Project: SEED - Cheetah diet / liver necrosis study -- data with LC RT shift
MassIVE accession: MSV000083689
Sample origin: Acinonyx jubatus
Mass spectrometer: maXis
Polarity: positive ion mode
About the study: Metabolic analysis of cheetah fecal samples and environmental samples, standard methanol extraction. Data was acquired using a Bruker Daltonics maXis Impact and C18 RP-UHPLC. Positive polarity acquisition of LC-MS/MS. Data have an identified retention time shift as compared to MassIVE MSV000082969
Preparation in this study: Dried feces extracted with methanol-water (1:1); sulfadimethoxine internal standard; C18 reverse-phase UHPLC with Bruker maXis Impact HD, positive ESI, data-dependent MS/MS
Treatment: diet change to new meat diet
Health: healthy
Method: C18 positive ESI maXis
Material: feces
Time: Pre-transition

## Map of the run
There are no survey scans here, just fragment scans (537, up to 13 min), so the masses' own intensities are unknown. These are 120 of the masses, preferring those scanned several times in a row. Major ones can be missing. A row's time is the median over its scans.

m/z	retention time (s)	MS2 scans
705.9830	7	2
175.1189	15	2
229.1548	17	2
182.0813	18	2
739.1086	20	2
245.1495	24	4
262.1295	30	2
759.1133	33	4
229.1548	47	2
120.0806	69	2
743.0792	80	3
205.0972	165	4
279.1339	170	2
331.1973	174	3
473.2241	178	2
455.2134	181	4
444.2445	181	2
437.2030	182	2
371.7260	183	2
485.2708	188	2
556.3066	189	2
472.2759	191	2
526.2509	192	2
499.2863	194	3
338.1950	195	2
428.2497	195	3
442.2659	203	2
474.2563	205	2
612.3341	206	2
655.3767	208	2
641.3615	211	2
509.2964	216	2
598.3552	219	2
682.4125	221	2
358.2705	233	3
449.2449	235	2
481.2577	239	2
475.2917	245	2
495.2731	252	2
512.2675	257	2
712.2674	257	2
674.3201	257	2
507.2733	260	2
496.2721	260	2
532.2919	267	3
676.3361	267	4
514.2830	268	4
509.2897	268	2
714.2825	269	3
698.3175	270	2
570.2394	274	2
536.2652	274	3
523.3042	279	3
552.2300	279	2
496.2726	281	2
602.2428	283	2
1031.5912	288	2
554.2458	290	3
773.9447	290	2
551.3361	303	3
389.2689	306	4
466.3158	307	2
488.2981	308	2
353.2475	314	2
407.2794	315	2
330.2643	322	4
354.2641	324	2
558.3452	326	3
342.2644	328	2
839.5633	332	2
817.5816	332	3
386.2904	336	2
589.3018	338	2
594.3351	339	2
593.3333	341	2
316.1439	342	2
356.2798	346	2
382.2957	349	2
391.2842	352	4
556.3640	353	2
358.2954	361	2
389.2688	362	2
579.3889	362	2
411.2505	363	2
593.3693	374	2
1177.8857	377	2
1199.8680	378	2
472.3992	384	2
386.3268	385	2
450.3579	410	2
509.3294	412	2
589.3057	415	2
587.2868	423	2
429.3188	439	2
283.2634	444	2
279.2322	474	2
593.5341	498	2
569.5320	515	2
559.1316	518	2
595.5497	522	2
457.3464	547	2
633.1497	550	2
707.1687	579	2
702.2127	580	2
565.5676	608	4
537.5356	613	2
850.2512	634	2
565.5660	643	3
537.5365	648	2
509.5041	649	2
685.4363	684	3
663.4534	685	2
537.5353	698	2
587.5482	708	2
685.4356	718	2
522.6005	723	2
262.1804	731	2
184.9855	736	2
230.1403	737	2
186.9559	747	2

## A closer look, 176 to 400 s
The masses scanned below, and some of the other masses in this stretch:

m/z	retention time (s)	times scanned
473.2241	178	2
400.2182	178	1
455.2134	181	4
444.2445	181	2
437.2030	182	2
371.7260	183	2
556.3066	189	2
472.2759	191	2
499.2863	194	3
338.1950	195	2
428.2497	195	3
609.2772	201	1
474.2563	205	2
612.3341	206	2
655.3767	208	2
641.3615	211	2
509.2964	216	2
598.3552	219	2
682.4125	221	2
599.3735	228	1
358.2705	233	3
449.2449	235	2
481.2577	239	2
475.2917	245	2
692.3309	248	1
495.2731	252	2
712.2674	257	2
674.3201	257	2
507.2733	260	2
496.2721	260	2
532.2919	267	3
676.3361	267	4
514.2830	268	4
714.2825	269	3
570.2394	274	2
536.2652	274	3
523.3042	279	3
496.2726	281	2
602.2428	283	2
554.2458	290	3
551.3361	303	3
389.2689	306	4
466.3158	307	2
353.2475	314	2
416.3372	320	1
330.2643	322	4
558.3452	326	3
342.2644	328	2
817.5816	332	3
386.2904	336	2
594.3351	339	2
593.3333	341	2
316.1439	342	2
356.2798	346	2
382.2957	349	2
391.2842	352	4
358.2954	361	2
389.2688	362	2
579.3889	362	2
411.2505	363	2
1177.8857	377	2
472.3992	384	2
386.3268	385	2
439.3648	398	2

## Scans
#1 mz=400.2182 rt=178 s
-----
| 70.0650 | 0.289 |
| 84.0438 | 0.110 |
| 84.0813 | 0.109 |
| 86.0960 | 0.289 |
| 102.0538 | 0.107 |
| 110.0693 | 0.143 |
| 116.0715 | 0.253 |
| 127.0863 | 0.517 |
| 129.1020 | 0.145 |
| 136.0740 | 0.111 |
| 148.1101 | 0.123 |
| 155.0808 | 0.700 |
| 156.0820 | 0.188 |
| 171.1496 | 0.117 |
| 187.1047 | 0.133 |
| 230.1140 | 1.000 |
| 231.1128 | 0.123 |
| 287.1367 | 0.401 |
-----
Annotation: Ion C17H30N5O6+, likely [M+H]+ of C17H29N5O6; structure open. Class: Polypeptides.
Chance of each structure for C17H29N5O6 [M+H]+:
CC(C)CC(N)C(=O)NCC(=O)N1CCCC1C(=O)NCC(=O)NCC(=O)O 11%
CCC(C)C(N)C(=O)NCC(=O)N1CCCC1C(=O)NCC(=O)NCC(=O)O (in silico) 5%
none of these 84%
Peak assignments:
70.0650 C4H8N+
84.0438 C4H6NO+
84.0813 C5H10N+
86.0960 C5H12N+
116.0715 C5H10NO2+
127.0863 C6H11N2O+
129.1020 C6H13N2O+
136.0740 C6H8N4+•
155.0808 C7H11N2O2+
171.1496 C9H19N2O+
230.1140 C9H16N3O4+

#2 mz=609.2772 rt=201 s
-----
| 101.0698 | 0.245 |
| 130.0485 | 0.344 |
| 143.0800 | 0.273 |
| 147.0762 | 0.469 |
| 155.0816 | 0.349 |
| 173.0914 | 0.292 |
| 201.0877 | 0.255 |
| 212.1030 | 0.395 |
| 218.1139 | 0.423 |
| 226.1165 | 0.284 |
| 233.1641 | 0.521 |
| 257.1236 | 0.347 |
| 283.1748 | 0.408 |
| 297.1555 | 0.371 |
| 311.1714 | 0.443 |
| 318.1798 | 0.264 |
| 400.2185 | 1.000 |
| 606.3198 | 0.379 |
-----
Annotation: Small ions: 173.0914 C7H13N2O3+, 155.0816 C7H11N2O2+, 147.0762 C5H11N2O3+. No formula scored well. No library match.

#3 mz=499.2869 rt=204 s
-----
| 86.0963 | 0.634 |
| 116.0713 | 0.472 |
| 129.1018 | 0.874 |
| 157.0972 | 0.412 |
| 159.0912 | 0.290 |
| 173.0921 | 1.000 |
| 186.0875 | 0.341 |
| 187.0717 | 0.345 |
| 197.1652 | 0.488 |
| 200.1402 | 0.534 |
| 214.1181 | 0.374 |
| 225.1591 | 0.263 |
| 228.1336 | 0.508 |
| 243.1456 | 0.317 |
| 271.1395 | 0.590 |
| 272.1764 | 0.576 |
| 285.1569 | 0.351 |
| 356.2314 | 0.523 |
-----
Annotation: Ion C22H39N6O7+, likely [M+H]+ of C22H38N6O7; structure open. A better scan would help confirm this.
Peak assignments:
86.0963 C5H12N+
116.0713 C5H10NO2+
129.1018 C6H13N2O+
157.0972 C7H13N2O2+
159.0912 C10H11N2+
173.0921 C7H13N2O3+
186.0875 C7H12N3O3+
197.1652 C11H21N2O+
200.1402 C9H18N3O2+
214.1181 C9H16N3O3+
225.1591 C12H21N2O2+
228.1336 C10H18N3O3+
243.1456 C10H19N4O3+
271.1395 C11H19N4O4+
272.1764 C16H22N3O+

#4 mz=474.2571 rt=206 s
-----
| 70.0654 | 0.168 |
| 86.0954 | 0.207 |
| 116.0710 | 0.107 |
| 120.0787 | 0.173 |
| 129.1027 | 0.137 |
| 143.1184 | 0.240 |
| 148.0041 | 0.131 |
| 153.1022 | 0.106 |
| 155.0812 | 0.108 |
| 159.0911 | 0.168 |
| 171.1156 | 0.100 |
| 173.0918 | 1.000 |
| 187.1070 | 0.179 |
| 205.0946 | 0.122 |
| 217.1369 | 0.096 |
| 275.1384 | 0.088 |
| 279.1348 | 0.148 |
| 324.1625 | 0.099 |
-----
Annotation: Ion C20H36N5O8+, likely [M+H]+ of C20H35N5O8; structure open. A better scan would help confirm this.
Peak assignments:
70.0654 C4H8N+
116.0710 C5H10NO2+
129.1027 C6H13N2O+
143.1184 C7H15N2O+
153.1022 C8H13N2O+
155.0812 C7H11N2O2+
159.0911 C10H11N2+
173.0918 C7H13N2O3+
187.1070 C8H15N2O3+
279.1348 C14H19N2O4+

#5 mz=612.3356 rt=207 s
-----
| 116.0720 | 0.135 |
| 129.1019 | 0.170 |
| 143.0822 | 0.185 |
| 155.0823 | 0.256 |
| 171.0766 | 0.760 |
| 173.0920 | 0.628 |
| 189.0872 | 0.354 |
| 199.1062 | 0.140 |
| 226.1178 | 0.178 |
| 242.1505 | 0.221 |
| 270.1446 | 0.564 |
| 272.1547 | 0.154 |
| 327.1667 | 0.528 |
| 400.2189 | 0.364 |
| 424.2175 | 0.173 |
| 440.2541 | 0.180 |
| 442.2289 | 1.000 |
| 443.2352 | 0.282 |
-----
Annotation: Best ion formula, uncertain: C27H46N7O9+.
Peak assignments:
129.1019 C6H13N2O+
143.0822 C6H11N2O2+
155.0823 C7H11N2O2+
171.0766 C7H11N2O3+
173.0920 C7H13N2O3+
189.0872 C7H13N2O4+
199.1062 C7H13N5O2+•
226.1178 C10H16N3O3+
242.1505 C11H20N3O3+
270.1446 C12H20N3O4+
327.1667 C14H23N4O5+
400.2189 C17H30N5O6+
424.2175 C19H30N5O6+
440.2541 C25H34N3O4+
442.2289 C19H32N5O7+

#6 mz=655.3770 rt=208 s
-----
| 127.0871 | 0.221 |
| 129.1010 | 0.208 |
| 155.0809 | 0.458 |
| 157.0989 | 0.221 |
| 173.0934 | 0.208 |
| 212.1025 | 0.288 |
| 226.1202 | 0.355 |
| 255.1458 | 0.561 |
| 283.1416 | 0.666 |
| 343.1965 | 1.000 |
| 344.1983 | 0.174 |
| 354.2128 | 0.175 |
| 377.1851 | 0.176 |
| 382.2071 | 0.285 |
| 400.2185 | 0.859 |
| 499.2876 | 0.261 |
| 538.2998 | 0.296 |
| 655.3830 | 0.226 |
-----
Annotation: Best ion formula, uncertain: C29H51N8O9+.
Peak assignments:
127.0871 C6H11N2O+
155.0809 C7H11N2O2+
212.1025 C9H14N3O3+
226.1202 C12H18O4+•
255.1458 C11H19N4O3+
283.1416 C13H15N8+
400.2185 C17H30N5O6+
499.2876 C22H39N6O7+
655.3830 C29H51N8O9+ (precursor)

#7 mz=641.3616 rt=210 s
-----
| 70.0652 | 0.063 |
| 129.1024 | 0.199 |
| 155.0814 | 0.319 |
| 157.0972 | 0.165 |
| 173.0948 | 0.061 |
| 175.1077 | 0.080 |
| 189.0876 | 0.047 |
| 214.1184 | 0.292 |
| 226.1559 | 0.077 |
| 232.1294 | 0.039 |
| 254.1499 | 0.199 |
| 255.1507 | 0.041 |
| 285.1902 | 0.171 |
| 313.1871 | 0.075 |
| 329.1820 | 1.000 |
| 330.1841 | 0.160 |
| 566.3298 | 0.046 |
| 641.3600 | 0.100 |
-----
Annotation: Tentatively CC(C)C(NC(=O)CN)C(=O)NCC(=O)NC(C(=O)N1CCCC1C(=O)NCC(=O)NC(C(=O)NCC(=O)O)C(C)C)C(C)C or a related isomer (C28H48N8O9, [M+H]+). Class: Polypeptides.
Peak assignments:
70.0652 C4H8N+
129.1024 C6H13N2O+
155.0814 C7H11N2O2+
157.0972 C7H13N2O2+
175.1077 C7H15N2O3+
214.1184 C9H16N3O3+
226.1559 C11H20N3O2+
254.1499 C12H20N3O3+
285.1902 C11H23N7O2+•
566.3298 C26H44N7O7+ (loss of C2H5NO2)
641.3600 C28H49N8O9+ (precursor)

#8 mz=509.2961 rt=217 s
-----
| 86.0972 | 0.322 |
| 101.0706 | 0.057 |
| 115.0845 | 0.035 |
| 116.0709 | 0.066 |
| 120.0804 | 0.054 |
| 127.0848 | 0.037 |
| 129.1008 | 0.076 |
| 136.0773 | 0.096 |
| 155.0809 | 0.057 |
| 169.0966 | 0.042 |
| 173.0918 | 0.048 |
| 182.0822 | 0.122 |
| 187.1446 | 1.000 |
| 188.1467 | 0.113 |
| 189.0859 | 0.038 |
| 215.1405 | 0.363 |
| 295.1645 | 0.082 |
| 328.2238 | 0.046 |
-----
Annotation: Ion C25H41N4O7+, likely [M+H]+ of C25H40N4O7; structure open. A better scan would help confirm this.
Peak assignments:
86.0972 C5H12N+
101.0706 C4H9N2O+
116.0709 C5H10NO2+
120.0804 C8H10N+
155.0809 C7H11N2O2+
169.0966 C8H13N2O2+
173.0918 C7H13N2O3+
187.1446 C9H19N2O2+
295.1645 C15H23N2O4+
328.2238 C16H30N3O4+

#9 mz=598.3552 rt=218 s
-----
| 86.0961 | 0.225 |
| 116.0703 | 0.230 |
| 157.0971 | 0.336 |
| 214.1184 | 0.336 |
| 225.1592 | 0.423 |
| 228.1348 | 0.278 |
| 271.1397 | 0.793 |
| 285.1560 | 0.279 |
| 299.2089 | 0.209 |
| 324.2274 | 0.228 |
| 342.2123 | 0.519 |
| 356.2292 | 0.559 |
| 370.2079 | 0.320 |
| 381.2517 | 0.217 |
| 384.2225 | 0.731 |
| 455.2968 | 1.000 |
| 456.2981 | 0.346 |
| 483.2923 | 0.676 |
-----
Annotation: Ion C27H48N7O8+, likely [M+H]+ of C27H47N7O8; structure open. Class: Polypeptides.
Peak assignments:
86.0961 C5H12N+
116.0703 C5H10NO2+
157.0971 C7H13N2O2+
214.1184 C9H16N3O3+
225.1592 C12H21N2O2+
228.1348 C10H18N3O3+
285.1560 C12H21N4O4+
324.2274 C17H30N3O3+
370.2079 C16H28N5O5+
381.2517 C21H35NO5+•
384.2225 C17H30N5O5+
455.2968 C21H39N6O5+
483.2923 C22H39N6O6+

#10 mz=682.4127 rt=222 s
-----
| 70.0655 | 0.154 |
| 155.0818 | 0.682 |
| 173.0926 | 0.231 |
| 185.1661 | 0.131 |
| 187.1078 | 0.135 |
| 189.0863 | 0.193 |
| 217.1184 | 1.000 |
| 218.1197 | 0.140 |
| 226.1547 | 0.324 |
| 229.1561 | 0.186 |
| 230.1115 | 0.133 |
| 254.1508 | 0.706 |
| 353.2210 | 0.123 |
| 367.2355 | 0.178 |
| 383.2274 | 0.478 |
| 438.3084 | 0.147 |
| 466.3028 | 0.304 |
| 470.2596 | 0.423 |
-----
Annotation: Best ion formula, uncertain: C32H56N7O9+.
Peak assignments:
70.0655 C4H8N+
155.0818 C7H11N2O2+
173.0926 C7H13N2O3+
187.1078 C8H15N2O3+
189.0863 C7H13N2O4+
217.1184 C9H17N2O4+
226.1547 C11H20N3O2+
230.1115 C7H14N6O3+•
254.1508 C12H20N3O3+
438.3084 C22H40N5O4+
470.2596 C21H36N5O7+

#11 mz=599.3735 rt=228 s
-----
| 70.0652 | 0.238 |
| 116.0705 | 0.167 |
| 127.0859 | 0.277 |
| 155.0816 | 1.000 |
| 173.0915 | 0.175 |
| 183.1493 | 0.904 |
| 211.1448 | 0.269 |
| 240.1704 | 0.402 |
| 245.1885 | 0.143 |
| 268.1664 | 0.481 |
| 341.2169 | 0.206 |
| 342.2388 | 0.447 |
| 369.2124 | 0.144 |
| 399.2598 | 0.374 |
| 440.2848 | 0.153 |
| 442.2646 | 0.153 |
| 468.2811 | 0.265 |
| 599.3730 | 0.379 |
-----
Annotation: Best ion formula, uncertain: C28H51N6O8+. Another ion of the same compound would help confirm this.
Peak assignments:
70.0652 C4H8N+
116.0705 C5H10NO2+
127.0859 C6H11N2O+
155.0816 C7H11N2O2+
173.0915 C7H13N2O3+
183.1493 C10H19N2O+
211.1448 C11H19N2O2+
240.1704 C12H22N3O2+
245.1885 C15H23N3+•
268.1664 C13H22N3O3+
341.2169 C15H33O8+
342.2388 C17H32N3O4+
369.2124 C17H29N4O5+
399.2598 C19H35N4O5+
442.2646 C20H36N5O6+
468.2811 C22H38N5O6+
599.3730 C28H51N6O8+ (precursor)

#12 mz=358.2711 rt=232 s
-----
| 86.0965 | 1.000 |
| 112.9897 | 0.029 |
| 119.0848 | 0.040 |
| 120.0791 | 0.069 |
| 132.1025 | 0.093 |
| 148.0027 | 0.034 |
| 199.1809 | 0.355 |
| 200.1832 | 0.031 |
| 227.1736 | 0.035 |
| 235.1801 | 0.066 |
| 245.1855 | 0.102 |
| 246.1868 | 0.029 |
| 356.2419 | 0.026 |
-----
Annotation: Ion C18H36N3O4+, likely [M+H]+ of C18H35N3O4; structure open.
Chance of each structure for C18H35N3O4 [M+H]+:
Leu-leu-leu, CC(C)CC(N)C(=O)NC(CC(C)C)C(=O)NC(CC(C)C)C(=O)O 15%
Ile-Ile-Ile, CCC(C)C(N)C(=O)NC(C(=O)NC(C(=O)O)C(C)CC)C(C)CC 4%
none of these 81%
Peak assignments:
86.0965 C5H12N+
119.0848 C9H11+
132.1025 C6H14NO2+
199.1809 C11H23N2O+
245.1855 C12H25N2O3+

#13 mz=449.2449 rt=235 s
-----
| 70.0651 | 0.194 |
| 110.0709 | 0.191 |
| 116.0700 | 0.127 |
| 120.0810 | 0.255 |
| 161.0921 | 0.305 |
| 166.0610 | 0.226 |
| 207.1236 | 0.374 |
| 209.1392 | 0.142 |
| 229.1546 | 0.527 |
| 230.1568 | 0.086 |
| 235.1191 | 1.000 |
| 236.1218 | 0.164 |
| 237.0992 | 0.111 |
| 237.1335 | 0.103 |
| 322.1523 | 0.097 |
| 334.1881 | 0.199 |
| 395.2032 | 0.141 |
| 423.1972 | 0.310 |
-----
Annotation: Probably not a sample metabolite as such: magnesium adduct ion, MgC17H37N4O8+.

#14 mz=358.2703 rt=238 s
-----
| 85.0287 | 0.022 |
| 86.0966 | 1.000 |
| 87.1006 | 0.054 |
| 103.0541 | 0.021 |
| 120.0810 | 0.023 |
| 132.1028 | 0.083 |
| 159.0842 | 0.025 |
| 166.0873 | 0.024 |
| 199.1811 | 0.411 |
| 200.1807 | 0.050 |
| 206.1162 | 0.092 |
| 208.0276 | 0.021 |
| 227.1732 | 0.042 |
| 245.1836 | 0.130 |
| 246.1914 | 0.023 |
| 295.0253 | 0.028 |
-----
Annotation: Ion C18H36N3O4+, likely [M+H]+ of C18H35N3O4; structure open. A better scan would help confirm this.
Chance of each structure for C18H35N3O4 [M+H]+:
Leu-leu-leu, CC(C)CC(N)C(=O)NC(CC(C)C)C(=O)NC(CC(C)C)C(=O)O 12%
Leu-Leu-Ile, CCC(C)C(NC(=O)C(CC(C)C)NC(=O)C(N)CC(C)C)C(=O)O 3%
Ile-Ile-Ile, CCC(C)C(N)C(=O)NC(C(=O)NC(C(=O)O)C(C)CC)C(C)CC 3%
none of these 82%
Peak assignments:
86.0966 C5H12N+
132.1028 C6H14NO2+
199.1811 C11H23N2O+

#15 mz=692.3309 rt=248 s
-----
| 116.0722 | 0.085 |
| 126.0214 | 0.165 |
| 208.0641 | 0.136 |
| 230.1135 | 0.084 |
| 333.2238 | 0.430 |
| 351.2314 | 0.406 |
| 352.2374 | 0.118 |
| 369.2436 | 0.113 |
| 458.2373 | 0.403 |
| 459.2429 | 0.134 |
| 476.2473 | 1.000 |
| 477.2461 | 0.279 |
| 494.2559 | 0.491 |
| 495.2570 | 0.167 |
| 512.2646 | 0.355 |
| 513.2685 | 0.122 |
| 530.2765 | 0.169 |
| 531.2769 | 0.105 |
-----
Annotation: Best ion formula, uncertain: C32H54NO13S+. Class: Steroids and steroid derivatives.
Peak assignments:
126.0214 C2H8NO3S+
208.0641 C7H14NO4S+
333.2238 C21H33OS+
351.2314 C24H31O2+
369.2436 C24H33O3+
458.2373 C22H36NO9+
476.2473 C22H38NO10+
494.2559 C26H40NO6S+
512.2646 C29H38NO7+
530.2765 C26H44NO8S+
531.2769 C30H43O6S+

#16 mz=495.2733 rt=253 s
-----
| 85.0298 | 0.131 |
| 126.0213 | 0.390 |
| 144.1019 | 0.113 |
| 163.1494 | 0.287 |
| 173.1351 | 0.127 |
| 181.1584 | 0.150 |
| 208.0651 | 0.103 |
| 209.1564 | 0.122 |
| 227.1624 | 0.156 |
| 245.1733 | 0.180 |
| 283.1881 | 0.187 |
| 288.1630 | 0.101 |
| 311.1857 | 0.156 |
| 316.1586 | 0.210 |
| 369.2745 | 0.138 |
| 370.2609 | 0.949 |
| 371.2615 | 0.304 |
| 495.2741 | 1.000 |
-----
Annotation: Ion C22H43N2O8S+, likely [M+H]+ of C22H42N2O8S; structure open.

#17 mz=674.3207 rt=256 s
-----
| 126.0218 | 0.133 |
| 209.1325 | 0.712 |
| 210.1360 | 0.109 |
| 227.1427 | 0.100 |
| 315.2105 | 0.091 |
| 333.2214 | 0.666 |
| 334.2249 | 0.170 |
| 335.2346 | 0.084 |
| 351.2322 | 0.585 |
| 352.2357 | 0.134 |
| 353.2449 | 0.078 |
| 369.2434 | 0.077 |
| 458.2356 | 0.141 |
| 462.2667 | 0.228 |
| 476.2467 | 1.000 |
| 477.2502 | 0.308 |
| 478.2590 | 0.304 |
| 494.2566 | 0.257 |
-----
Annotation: Best ion formula, uncertain: C32H52NO12S+.
Chance of each structure for C32H51NO12S [M+H]+:
CC(CCC(=O)NCCS(=O)(=O)O)C1CCC2C3C(O)CC4=CC(=O)CCC4(C)C3CC(OC3OC(CO)C(O)C(O)C3O)C12C (in silico) 8%
CC(CCC(=O)NCCS(=O)(=O)O)C1CCC2C3C(OC4OC(CO)C(O)C(O)C4O)CC4=CC(=O)CCC4(C)C3CC(O)C12C (in silico) 4%
none of these 88%
Peak assignments:
126.0218 C2H8NO3S+
209.1325 C16H17+
227.1427 C16H19O+
315.2105 C24H27+
333.2214 C24H29O+
351.2322 C24H31O2+
369.2434 C24H33O3+
462.2667 C26H40NO4S+
476.2467 C26H38NO5S+
478.2590 C29H36NO5+
494.2566 C26H40NO6S+

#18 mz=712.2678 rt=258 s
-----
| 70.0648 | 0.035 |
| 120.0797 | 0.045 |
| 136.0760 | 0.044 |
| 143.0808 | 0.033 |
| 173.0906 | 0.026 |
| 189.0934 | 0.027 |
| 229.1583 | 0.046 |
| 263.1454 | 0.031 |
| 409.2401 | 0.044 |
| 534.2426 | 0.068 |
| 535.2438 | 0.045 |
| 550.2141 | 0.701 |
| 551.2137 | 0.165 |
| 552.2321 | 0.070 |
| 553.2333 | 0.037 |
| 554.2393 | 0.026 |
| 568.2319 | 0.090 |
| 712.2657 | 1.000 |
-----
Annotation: Mass differences fit C6H10O5 to 550.2141. Small ions: 136.0760 C8H10NO+, 70.0648 C4H8N+. No formula scored well. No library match.

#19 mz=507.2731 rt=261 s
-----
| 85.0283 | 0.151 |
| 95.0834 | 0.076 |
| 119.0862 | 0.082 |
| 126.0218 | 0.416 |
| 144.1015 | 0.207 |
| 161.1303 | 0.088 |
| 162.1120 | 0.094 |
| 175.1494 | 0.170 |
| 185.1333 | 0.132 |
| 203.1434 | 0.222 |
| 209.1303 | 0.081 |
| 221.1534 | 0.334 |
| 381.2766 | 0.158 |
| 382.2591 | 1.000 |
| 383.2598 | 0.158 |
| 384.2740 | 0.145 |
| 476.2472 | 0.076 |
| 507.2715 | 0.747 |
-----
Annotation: Best ion formula, uncertain: C23H43N2O8S+.
Chance of each structure for C23H42N2O8S [M+H]+:
C[N+](C)(C)CC(CC(=O)[O-])OC(=O)CCCCCCCC=CCCCC(=O)NCCS(=O)(=O)O (in silico) 19%
none of these 81%
Peak assignments:
85.0283 C4H5O2+
119.0862 C9H11+
126.0218 C2H8NO3S+
144.1015 C7H14NO2+
162.1120 C7H16NO3+
185.1333 C14H17+
203.1434 C14H19O+
221.1534 C14H21O2+
382.2591 C21H36NO5+
384.2740 C21H38NO5+
507.2715 C23H43N2O8S+ (precursor)

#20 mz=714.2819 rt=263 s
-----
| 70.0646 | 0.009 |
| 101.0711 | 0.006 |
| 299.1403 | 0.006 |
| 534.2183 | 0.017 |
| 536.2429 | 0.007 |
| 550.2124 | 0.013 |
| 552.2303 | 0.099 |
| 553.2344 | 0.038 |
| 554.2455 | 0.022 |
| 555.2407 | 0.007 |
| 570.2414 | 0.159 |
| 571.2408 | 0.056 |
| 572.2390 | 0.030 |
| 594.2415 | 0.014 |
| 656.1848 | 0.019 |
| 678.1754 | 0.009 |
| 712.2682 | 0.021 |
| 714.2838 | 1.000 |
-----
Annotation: Mass differences fit C6H10O5 to 552.2303, C6H12O6 to 534.2183. Small ions: 70.0646 C4H8N+. No formula scored well. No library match.

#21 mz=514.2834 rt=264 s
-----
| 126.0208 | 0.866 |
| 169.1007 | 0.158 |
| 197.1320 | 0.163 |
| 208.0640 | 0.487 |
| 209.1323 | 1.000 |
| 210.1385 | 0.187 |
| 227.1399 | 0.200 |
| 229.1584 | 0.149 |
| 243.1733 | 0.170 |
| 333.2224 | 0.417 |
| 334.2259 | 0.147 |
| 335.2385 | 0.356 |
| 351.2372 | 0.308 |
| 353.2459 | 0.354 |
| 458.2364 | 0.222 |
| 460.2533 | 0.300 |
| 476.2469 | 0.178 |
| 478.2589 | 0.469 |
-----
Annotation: Tentatively CC(CCC(=O)NCCS(=O)(=O)O)C1CCC2C3C(O)CC4CC(=O)CCC4(C)C3CC(O)C12C or a related isomer (C26H43NO7S, [M+H]+).

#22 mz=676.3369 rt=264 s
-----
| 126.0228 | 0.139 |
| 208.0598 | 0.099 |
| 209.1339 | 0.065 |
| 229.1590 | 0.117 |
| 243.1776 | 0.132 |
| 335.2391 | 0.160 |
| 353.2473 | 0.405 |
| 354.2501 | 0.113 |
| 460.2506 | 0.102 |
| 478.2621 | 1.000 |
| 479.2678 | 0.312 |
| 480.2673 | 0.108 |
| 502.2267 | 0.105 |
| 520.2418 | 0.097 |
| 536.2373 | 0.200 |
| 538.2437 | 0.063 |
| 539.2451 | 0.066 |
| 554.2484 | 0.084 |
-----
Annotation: Ion C32H54NO12S+, likely [M+H]+ of C32H53NO12S; structure open. Class: Steroids and steroid derivatives.
Chance of each structure for C32H53NO12S [M+H]+:
CC(CCC(=O)NCCS(=O)(=O)O)C1CCC2C3C(O)CC4CC(=O)CCC4(C)C3CC(OC3OC(CO)C(O)C(O)C3O)C12C (in silico) 7%
CC(CCC(=O)NCCS(=O)(=O)O)C1CCC2C3C(OC4OC(CO)C(O)C(O)C4O)CC4CC(=O)CCC4(C)C3CC(O)C12C (in silico) 3%
none of these 90%
Peak assignments:
126.0228 C2H8NO3S+
208.0598 C10H10NO4+
229.1590 C16H21O+
243.1776 C14H27OS+
335.2391 C21H35OS+
353.2473 C24H33O2+
478.2621 C26H40NO5S+
502.2267 C23H36NO11+
520.2418 C20H42NO12S+

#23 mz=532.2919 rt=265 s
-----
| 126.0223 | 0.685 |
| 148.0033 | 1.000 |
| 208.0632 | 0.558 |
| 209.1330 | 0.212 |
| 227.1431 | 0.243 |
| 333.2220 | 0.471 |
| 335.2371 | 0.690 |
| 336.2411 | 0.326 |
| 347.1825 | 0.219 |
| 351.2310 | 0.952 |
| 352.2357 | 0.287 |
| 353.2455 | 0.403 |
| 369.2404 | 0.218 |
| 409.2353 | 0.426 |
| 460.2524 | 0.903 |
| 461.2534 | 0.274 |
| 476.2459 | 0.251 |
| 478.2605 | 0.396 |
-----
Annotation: Ion C26H46NO8S+, likely [M+H]+ of C26H45NO8S; structure open. Class: Steroids and steroid derivatives.
Chance of each structure for C26H45NO8S [M+H]+:
CC(CCC(=O)NCCS(=O)(=O)O)C1CCC2C3C(O)CC4C(O)C(O)CCC4(C)C3CC(O)C12C 9%
CC(CCC(=O)NCCS(=O)(=O)O)C1CCC2(O)C3C(O)CC4CC(O)CC(O)C4(C)C3CCC12C 6%
CC(CCC(=O)NCCS(=O)(=O)O)C1CCC2C3C(O)C(O)C4CC(O)CCC4(C)C3CC(O)C12C (in silico) 4%
none of these 81%
Peak assignments:
126.0223 C2H8NO3S+
208.0632 C7H14NO4S+
209.1330 C16H17+
227.1431 C16H19O+
333.2220 C24H29O+
335.2371 C24H31O+
351.2310 C24H31O2+
460.2524 C26H38NO4S+
478.2605 C26H40NO5S+ (loss of 3 H2O)

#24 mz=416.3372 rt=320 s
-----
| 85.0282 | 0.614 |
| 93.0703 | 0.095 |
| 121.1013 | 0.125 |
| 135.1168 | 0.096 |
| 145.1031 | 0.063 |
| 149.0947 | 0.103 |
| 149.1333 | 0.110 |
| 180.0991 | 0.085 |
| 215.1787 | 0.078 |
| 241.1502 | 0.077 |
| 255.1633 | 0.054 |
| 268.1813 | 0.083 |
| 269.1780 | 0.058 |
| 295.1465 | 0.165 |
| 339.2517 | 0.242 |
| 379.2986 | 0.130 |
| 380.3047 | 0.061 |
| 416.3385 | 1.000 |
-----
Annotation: Best ion formula, uncertain: C23H46NO5+.
Peak assignments:
85.0282 C4H5O2+
93.0703 C7H9+
121.1013 C9H13+
135.1168 C10H15+
149.1333 C11H17+
215.1787 C16H23+
339.2517 C20H35O4+
416.3385 C23H46NO5+ (precursor)

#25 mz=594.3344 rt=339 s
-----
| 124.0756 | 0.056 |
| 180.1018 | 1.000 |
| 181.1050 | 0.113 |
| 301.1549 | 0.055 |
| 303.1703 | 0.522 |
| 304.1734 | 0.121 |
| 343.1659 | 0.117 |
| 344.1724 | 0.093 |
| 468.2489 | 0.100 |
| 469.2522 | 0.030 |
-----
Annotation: Best ion formula, uncertain: C33H45N4O6+. The selected precursor is its M+1 isotope peak.

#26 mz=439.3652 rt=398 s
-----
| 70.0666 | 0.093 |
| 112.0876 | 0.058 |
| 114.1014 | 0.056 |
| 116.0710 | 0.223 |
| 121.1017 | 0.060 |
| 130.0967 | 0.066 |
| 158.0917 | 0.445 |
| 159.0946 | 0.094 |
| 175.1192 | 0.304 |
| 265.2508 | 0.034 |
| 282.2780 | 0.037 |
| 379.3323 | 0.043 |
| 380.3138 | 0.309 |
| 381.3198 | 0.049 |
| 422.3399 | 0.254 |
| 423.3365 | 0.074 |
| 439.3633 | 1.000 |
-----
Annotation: A weak lead: FA 18:1 amide of arginine, C24H46N4O3, [M+H]+.
Peak assignments:
112.0876 C5H10N3+
116.0710 C5H10NO2+
121.1017 C9H13+
130.0967 C5H12N3O+
158.0917 C6H12N3O2+
175.1192 C6H15N4O2+
379.3323 C23H43N2O2+ (loss of CH4N2O)
380.3138 C21H40N4O2+•
439.3633 C24H47N4O3+ (precursor)

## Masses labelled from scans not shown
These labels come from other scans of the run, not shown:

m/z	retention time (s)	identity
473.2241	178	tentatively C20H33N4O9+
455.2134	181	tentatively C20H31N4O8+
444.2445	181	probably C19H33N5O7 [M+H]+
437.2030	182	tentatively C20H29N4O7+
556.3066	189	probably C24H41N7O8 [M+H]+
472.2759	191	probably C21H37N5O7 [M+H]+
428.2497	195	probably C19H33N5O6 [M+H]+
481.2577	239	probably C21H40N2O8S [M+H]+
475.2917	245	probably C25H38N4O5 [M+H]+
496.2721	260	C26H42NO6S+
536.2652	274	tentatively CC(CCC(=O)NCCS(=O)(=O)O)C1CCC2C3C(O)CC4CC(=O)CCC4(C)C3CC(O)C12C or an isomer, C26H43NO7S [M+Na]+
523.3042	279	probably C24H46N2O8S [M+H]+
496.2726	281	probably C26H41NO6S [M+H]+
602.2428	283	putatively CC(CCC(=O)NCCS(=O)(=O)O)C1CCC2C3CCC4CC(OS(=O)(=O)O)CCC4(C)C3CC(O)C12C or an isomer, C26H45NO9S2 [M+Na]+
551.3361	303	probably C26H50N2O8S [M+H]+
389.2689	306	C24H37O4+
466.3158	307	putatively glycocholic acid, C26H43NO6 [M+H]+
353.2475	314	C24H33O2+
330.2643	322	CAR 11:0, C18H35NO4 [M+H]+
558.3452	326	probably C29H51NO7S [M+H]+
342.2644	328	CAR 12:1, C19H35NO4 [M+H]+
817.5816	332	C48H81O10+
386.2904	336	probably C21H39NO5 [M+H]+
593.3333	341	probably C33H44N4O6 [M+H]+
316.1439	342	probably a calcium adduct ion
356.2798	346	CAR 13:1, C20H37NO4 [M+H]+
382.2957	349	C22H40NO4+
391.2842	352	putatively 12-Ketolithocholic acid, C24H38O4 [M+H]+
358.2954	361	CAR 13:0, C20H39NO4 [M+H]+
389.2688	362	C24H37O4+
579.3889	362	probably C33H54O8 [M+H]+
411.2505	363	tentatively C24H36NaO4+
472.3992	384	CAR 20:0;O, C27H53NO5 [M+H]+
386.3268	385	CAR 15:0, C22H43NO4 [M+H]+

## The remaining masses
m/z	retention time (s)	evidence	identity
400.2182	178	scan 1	probably C17H29N5O6 [M+H]+
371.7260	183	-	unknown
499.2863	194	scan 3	probably C22H38N6O7 [M+H]+
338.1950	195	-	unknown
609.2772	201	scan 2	unknown
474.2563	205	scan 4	probably C20H35N5O8 [M+H]+
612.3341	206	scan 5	tentatively C27H46N7O9+
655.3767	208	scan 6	tentatively C29H51N8O9+
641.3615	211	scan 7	tentatively CC(C)C(NC(=O)CN)C(=O)NCC(=O)NC(C(=O)N1CCCC1C(=O)NCC(=O)NC(C(=O)NCC(=O)O)C(C)C)C(C)C or an isomer, C28H48N8O9 [M+H]+
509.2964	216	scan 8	probably C25H40N4O7 [M+H]+
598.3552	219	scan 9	probably C27H47N7O8 [M+H]+
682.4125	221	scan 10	tentatively C32H56N7O9+
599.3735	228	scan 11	tentatively C28H51N6O8+
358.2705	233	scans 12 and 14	probably C18H35N3O4 [M+H]+
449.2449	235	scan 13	probably a magnesium adduct ion
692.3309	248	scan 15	tentatively C32H54NO13S+
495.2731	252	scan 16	probably C22H42N2O8S [M+H]+
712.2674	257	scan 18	unknown
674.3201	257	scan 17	tentatively C32H52NO12S+
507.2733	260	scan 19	tentatively C23H43N2O8S+
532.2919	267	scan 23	probably C26H45NO8S [M+H]+
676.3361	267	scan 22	probably C32H53NO12S [M+H]+
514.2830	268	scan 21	tentatively CC(CCC(=O)NCCS(=O)(=O)O)C1CCC2C3C(O)CC4CC(=O)CCC4(C)C3CC(O)C12C or an isomer, C26H43NO7S [M+H]+
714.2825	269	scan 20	unknown
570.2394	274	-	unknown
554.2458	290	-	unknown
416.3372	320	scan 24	tentatively C23H46NO5+
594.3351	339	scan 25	perhaps an isotope peak of C33H45N4O6+
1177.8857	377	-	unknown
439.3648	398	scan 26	tentatively FA 18:1 amide of arginine, C24H46N4O3 [M+H]+